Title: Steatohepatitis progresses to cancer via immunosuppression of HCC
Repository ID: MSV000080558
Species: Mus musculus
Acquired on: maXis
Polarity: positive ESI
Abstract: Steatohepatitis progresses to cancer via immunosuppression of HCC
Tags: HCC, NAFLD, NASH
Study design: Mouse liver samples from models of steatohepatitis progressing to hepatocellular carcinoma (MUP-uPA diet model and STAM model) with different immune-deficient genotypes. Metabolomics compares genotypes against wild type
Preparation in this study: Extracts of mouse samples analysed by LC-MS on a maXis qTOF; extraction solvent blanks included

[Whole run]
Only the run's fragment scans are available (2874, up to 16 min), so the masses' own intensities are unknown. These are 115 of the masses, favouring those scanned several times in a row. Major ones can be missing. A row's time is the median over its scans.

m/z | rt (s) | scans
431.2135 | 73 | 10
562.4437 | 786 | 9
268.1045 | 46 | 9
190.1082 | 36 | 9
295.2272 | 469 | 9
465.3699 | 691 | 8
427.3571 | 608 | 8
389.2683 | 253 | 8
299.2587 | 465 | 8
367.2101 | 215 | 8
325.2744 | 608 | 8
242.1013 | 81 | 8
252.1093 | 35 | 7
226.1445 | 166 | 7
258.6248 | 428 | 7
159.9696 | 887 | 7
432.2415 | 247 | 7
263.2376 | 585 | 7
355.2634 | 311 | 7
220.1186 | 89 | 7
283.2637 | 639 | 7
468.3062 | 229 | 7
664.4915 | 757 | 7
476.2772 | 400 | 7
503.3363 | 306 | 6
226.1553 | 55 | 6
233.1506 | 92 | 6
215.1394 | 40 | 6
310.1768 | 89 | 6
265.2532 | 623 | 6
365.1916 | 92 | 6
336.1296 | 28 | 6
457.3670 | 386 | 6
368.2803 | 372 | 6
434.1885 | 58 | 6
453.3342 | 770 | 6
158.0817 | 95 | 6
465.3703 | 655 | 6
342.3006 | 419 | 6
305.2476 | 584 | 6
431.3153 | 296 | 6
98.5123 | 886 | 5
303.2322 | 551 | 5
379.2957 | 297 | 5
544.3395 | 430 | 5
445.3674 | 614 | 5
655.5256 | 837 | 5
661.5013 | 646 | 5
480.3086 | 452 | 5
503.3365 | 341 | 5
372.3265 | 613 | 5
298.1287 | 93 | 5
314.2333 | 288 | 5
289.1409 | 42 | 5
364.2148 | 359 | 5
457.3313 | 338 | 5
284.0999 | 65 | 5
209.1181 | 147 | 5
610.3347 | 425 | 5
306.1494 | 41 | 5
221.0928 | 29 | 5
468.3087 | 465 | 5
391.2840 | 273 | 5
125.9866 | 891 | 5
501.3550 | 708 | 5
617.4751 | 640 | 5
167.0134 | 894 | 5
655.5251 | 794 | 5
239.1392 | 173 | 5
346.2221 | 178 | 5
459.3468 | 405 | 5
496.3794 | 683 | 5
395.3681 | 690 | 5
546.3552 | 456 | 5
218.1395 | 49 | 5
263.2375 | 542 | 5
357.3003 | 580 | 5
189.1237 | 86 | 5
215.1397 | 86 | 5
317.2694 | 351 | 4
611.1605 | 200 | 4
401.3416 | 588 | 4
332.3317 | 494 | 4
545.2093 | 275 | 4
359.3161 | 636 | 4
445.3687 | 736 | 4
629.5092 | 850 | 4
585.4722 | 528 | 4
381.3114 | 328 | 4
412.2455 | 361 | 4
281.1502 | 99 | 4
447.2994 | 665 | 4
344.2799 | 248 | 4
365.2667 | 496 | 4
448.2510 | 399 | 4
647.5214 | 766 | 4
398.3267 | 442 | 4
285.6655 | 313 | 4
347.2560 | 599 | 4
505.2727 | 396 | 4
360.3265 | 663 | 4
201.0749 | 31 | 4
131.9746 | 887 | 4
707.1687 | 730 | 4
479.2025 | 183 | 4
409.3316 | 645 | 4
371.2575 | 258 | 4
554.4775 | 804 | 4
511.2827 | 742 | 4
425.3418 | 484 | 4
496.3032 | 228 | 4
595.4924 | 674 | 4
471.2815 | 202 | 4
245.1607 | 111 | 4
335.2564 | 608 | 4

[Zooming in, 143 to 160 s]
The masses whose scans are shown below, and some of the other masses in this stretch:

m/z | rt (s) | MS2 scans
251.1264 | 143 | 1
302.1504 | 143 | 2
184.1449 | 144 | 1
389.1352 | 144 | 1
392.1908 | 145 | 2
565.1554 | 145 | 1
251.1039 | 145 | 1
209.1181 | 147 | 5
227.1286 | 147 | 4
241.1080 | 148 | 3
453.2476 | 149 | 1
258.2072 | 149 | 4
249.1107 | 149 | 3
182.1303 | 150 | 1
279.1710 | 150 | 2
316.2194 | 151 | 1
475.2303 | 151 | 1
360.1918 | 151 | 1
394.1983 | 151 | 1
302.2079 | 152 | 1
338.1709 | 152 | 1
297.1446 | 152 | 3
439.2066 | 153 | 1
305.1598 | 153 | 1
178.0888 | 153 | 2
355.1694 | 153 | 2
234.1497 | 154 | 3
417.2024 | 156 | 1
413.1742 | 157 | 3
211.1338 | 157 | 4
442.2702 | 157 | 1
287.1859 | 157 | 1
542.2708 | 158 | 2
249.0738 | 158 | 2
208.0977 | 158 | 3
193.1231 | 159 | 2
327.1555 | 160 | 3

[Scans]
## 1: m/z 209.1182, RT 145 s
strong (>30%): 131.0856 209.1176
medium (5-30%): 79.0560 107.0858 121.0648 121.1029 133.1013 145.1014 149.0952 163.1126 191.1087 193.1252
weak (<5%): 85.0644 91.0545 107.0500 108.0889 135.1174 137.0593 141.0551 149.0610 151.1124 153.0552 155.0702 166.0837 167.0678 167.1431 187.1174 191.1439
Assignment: Peaks explained: 145.1014 C11H13+, 133.1013 C10H13+, 131.0856 C10H11+, 107.0858 C8H11+. Ion formula C12H17O3+; adduct and structure open. Confidence 1.00.

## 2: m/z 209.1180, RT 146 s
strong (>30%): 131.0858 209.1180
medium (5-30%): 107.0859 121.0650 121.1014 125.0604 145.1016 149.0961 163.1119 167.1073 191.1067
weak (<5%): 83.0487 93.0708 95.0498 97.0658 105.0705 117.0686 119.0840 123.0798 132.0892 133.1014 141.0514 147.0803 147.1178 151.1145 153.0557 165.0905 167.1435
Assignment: Assigned product ions: 191.1067 C12H15O2+, 163.1119 C11H15O+, 149.0961 C10H13O+, 131.0858 C10H11+. Ion formula C12H17O3+; adduct and structure open. Confidence 1.00.

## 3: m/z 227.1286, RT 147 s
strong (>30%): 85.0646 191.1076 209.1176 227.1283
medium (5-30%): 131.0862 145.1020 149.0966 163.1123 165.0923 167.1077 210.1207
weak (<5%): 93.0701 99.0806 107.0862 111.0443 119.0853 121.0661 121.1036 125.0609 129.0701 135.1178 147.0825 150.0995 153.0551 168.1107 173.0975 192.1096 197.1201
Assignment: Assigned product ions: 209.1176 C12H17O3+, 191.1076 C12H15O2+, 149.0966 C10H13O+, 85.0646 C5H9O+. Level 3: C12H18O4 | [M+H]+ | 12-hydroxyjasmonic acid or isomer | C(=O)(O)CC1CCC(=O)C1CC=CCCO. Compound class: Fatty Acyls.

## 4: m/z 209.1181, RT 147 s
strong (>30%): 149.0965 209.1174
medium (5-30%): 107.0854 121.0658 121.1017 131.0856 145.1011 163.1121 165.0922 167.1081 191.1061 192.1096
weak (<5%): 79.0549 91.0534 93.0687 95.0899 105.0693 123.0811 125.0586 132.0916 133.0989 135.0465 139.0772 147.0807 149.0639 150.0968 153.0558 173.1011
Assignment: Appears at about the same time as scan 3, and the two masses fit one molecule, C12H18O4, as [M+H]+ there and [M+H-H2O]+ here. So this ion is probably C12H17O3+.

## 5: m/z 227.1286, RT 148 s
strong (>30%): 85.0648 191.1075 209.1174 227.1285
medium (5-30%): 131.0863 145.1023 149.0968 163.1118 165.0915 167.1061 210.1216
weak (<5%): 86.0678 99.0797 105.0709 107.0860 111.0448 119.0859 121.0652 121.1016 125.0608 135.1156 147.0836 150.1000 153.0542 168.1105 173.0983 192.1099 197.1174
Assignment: Fragment formulas: 209.1174 C12H17O3+, 191.1075 C12H15O2+, 167.1061 C10H15O2+, 149.0968 C10H13O+, 131.0863 C10H11+, 85.0648 C5H9O+. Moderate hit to 12-hydroxyjasmonic acid, O=C(O)CC1CCC(=O)C1CC=CCCO; C12H18O4 as [M+H]+. The formula is firmer than the structure. (Lipids and lipid-like molecules > Fatty Acyls)

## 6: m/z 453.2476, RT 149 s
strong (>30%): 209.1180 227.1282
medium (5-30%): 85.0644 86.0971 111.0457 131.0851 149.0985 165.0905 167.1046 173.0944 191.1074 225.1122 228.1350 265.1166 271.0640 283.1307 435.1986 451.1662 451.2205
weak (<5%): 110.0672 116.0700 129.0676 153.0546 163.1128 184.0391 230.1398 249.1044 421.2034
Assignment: Elutes with scan 3, and together they fit one molecule, C12H18O4, as [M+H]+ there and [2M+H]+ here. The ion is then C24H37O8+.

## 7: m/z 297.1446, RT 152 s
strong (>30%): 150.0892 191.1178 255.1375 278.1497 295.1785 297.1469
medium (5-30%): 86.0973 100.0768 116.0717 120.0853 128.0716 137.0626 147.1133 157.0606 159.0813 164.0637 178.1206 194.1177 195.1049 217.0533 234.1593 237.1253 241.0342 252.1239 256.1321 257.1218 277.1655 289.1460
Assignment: Best ion formula, uncertain: C14H21N2O5+. This scan alone may not settle the call.

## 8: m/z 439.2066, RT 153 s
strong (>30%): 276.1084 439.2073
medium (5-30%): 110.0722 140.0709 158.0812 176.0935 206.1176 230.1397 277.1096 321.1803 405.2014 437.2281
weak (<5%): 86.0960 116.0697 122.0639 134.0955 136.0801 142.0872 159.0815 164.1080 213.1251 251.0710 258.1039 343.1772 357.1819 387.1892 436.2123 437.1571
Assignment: Fragments with one fitting formula: 164.1080 C10H14NO+, 142.0872 C7H12NO2+, 86.0960 C5H12N+.

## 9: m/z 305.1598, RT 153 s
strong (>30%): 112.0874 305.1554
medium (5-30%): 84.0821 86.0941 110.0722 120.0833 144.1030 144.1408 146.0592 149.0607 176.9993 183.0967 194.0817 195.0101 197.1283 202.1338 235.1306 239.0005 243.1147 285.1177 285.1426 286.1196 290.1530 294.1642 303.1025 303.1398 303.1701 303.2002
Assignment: Fragments with one fitting formula: 144.1030 C7H14NO2+.

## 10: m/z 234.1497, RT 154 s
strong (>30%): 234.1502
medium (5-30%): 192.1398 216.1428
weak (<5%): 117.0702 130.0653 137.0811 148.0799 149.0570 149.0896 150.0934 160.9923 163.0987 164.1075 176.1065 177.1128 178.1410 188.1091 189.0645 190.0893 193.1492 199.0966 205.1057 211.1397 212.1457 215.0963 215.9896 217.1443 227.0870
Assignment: Ion formula C14H20NO2+; adduct and structure open.

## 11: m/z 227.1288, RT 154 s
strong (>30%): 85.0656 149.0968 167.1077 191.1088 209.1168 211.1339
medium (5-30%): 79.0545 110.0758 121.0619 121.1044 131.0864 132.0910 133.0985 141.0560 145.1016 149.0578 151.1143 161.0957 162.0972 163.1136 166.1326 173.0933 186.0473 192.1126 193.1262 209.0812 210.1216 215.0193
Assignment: Neutral losses: 2 H2O to 191.1088, C2H4O2 to 167.1077, CH2O2 + H2O to 163.1136. Fragments with one fitting formula: 149.0968 C10H13O+, 85.0656 C5H9O+, 79.0545 C6H7+.

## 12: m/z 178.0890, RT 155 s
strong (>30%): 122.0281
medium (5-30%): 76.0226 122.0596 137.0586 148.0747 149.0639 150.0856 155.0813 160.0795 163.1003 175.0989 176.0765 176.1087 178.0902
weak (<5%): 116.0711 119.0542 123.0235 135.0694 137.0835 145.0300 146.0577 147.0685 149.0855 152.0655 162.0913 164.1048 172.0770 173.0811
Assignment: Ion C7H16NO2S+, likely [M+H]+ of C7H15NO2S; structure open. This scan alone may not settle the call. Confidence 0.78.

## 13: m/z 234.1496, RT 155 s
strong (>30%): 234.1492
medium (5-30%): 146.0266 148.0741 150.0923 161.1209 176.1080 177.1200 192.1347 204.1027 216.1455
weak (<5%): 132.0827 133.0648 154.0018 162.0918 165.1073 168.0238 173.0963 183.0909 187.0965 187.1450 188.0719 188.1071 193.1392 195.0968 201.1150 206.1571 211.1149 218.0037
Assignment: Assigned ions: 204.1027 C12H14NO2+, 176.1080 C11H14NO+, 173.0963 C12H13O+, 162.0918 C10H12NO+, 150.0923 C9H12NO+, 133.0648 C9H9O+. Best ion formula, uncertain: C14H20NO2+.

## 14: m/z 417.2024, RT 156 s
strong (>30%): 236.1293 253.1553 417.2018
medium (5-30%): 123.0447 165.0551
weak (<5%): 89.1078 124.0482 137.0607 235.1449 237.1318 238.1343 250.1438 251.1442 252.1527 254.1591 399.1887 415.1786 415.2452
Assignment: Fragment formulas: 253.1553 C13H21N2O3+, 250.1438 C14H20NO3+, 236.1293 C13H18NO3+, 235.1449 C13H19N2O2+, 165.0551 C9H9O3+, 123.0447 C7H7O2+. Ion C22H29N2O6+, likely [M+H]+ of C22H28N2O6; structure open. Confidence 0.97.
Possible structures for C22H28N2O6 [M+H]+ (probability): 0.21 O=C(CCc1ccc(O)c(O)c1)NCCCCNC(=O)CCc1ccc(O)c(O)c1 (in silico); 0.04 O=C(CCc1ccc(O)cc1O)NCCCCNC(=O)CCc1ccc(O)cc1O; 0.75 something else

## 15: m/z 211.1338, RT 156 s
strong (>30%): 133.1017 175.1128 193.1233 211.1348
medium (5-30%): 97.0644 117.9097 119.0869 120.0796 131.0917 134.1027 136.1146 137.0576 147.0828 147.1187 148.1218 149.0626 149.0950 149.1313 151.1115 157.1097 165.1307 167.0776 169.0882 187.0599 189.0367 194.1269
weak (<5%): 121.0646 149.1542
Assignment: Assigned product ions: 193.1233 C12H17O2+, 175.1128 C12H15O+, 151.1115 C10H15O+, 133.1017 C10H13+, 121.0646 C8H9O+, 97.0644 C6H9O+. Ion formula C12H19O3+; adduct and structure open. Confidence 1.00.

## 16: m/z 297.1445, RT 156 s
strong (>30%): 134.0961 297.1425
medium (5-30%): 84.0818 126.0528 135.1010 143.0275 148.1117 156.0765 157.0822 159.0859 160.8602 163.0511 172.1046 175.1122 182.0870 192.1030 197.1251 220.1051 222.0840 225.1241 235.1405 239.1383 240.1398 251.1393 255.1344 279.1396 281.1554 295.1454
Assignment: Formula candidates: C14H21N2O5+ 0.88. If right, neutral C14H20N2O5, [M+H]+. Under C14H21N2O5+: assigned ions: 251.1393 C13H19N2O3+, 192.1030 C11H14NO2+, 134.0961 C9H12N+. Neutral losses: C2H2O to 255.1344, CH2O2 to 251.1393.

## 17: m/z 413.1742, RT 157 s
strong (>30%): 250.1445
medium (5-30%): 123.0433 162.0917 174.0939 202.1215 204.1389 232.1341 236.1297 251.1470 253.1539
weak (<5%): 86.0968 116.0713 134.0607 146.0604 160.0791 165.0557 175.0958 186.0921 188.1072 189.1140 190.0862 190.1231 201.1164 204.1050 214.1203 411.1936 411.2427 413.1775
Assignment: Fragment formulas: 253.1539 C13H21N2O3+, 250.1445 C14H20NO3+, 236.1297 C13H18NO3+, 232.1341 C14H18NO2+, 204.1389 C13H18NO+, 162.0917 C10H12NO+. Best ion formula, uncertain: C19H29N2O6S+. Confidence 0.53.

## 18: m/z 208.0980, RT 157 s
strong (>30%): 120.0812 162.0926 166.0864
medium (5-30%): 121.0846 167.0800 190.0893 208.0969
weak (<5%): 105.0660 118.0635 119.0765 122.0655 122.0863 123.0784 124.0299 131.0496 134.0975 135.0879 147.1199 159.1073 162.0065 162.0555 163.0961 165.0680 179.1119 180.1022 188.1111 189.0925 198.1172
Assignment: Assigned product ions: 166.0864 C9H12NO2+, 162.0926 C10H12NO+, 131.0496 C9H7O+, 120.0812 C8H10N+. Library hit: N-acetylphenylalanine; C11H13NO3; [M+H]+; CC(=O)NC(Cc1ccccc1)C(=O)O.

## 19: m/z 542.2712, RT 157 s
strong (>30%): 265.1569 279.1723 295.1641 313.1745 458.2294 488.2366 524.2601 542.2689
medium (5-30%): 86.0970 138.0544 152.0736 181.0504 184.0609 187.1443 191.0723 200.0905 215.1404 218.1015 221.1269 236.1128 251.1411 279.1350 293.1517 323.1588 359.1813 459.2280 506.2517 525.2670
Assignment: Assigned product ions: 524.2601 C27H32F2N7O2+, 506.2517 C27H30F2N7O+, 488.2366 C27H28F2N7+, 313.1745 C16H23F2N2O2+, 191.0723 C9H8FN4+, 187.1443 C9H19N2O2+. Formula C27H33F2N7O3 ([M+H]+), rings plus double bonds: 14. No structure assigned.

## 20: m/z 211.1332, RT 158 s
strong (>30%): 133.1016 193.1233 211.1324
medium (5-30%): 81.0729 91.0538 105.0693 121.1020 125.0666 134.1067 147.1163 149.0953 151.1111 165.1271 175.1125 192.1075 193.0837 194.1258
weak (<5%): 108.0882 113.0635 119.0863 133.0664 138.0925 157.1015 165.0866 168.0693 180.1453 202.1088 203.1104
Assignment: Assigned product ions: 193.1233 C12H17O2+, 175.1125 C12H15O+, 133.1016 C10H13+. Level 3: C12H18O3 | [M+H]+ | Jasmonic acid or isomer | CCC=CCC1C(=O)CCC1CC(=O)O

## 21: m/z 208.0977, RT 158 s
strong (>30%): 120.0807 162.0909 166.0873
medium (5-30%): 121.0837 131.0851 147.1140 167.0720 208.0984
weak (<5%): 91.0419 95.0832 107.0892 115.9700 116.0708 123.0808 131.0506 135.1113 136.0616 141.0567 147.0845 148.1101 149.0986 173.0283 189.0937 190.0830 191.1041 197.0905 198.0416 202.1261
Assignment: Peaks explained: 166.0873 C9H12NO2+, 162.0909 C10H12NO+, 120.0807 C8H10N+. Likely N-acetylphenylalanine, CC(=O)NC(Cc1ccccc1)C(=O)O (C11H13NO3, [M+H]+). Confidence 0.76.
Possible structures for C11H13NO3 [M+H]+ (probability): 0.76 N-acetylphenylalanine, CC(=O)NC(Cc1ccccc1)C(=O)O; 0.04 4-benzyl-2-(hydroxymethyl)-1,3-oxazolidin-5-one, O=C1OC(CO)NC1Cc1ccccc1; 0.20 something else

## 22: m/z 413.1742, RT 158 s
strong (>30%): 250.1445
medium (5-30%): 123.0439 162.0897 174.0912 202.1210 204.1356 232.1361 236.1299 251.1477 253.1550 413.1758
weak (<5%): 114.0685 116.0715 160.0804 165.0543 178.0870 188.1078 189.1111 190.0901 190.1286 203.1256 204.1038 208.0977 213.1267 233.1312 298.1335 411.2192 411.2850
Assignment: Best ion formula, uncertain: C19H29N2O6S+. Confidence 0.53.

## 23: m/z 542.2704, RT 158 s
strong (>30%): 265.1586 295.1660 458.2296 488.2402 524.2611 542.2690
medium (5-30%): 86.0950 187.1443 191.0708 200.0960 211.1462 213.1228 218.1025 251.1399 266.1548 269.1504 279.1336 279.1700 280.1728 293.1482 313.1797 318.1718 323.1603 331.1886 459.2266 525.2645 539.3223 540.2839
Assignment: Neutral losses: H2O to 524.2611, 3 H2O to 488.2402.

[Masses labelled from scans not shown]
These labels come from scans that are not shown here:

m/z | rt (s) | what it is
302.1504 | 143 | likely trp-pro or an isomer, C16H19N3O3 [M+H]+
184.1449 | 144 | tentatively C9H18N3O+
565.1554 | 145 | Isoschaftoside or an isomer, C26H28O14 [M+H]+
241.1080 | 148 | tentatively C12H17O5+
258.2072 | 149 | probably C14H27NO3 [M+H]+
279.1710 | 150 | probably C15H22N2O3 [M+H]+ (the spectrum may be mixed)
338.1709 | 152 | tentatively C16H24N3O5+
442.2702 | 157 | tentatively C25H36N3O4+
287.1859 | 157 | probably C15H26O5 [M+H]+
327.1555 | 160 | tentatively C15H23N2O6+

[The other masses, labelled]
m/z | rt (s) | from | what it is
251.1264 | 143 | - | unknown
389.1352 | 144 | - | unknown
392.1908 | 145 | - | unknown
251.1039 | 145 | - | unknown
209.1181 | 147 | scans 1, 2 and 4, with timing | probably [M+H-H2O]+ of the molecule that gives 227.1286 (tentatively 12-hydroxyjasmonic acid or an isomer)
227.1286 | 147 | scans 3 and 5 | tentatively 12-hydroxyjasmonic acid or an isomer, C12H18O4 [M+H]+
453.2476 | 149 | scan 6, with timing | probably [2M+H]+ of the molecule that gives 227.1286 (tentatively 12-hydroxyjasmonic acid or an isomer)
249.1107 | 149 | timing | probably [M+Na]+ of the molecule that gives 227.1286 (tentatively 12-hydroxyjasmonic acid or an isomer)
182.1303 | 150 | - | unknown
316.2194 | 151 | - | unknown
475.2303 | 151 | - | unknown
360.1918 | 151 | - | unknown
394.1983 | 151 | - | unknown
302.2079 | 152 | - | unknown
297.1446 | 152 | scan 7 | tentatively C14H21N2O5+
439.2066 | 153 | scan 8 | unknown
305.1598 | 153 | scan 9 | unknown
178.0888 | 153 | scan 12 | probably C7H15NO2S [M+H]+
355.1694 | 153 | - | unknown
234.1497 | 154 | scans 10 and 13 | probably C14H20NO2+
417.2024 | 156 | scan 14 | probably C22H28N2O6 [M+H]+
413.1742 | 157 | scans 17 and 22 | tentatively C19H29N2O6S+
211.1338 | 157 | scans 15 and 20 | tentatively Jasmonic acid or an isomer, C12H18O3 [M+H]+
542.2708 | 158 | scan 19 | probably C27H33F2N7O3 [M+H]+
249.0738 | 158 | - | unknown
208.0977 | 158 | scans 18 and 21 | putatively N-acetylphenylalanine, C11H13NO3 [M+H]+
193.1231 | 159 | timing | probably [M+H-H2O]+ of the molecule that gives 211.1338 (tentatively Jasmonic acid or an isomer)

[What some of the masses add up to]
- At 147 s, 4 masses probably come from one molecule, tentatively 12-hydroxyjasmonic acid or an isomer (C12H18O4): 227.1286 [M+H]+, 249.1107 [M+Na]+, 209.1181 [M+H-H2O]+ and 453.2476 [2M+H]+.
- At 157 s, 2 masses probably come from one molecule, tentatively Jasmonic acid or an isomer (C12H18O3): 211.1338 [M+H]+ and 193.1231 [M+H-H2O]+.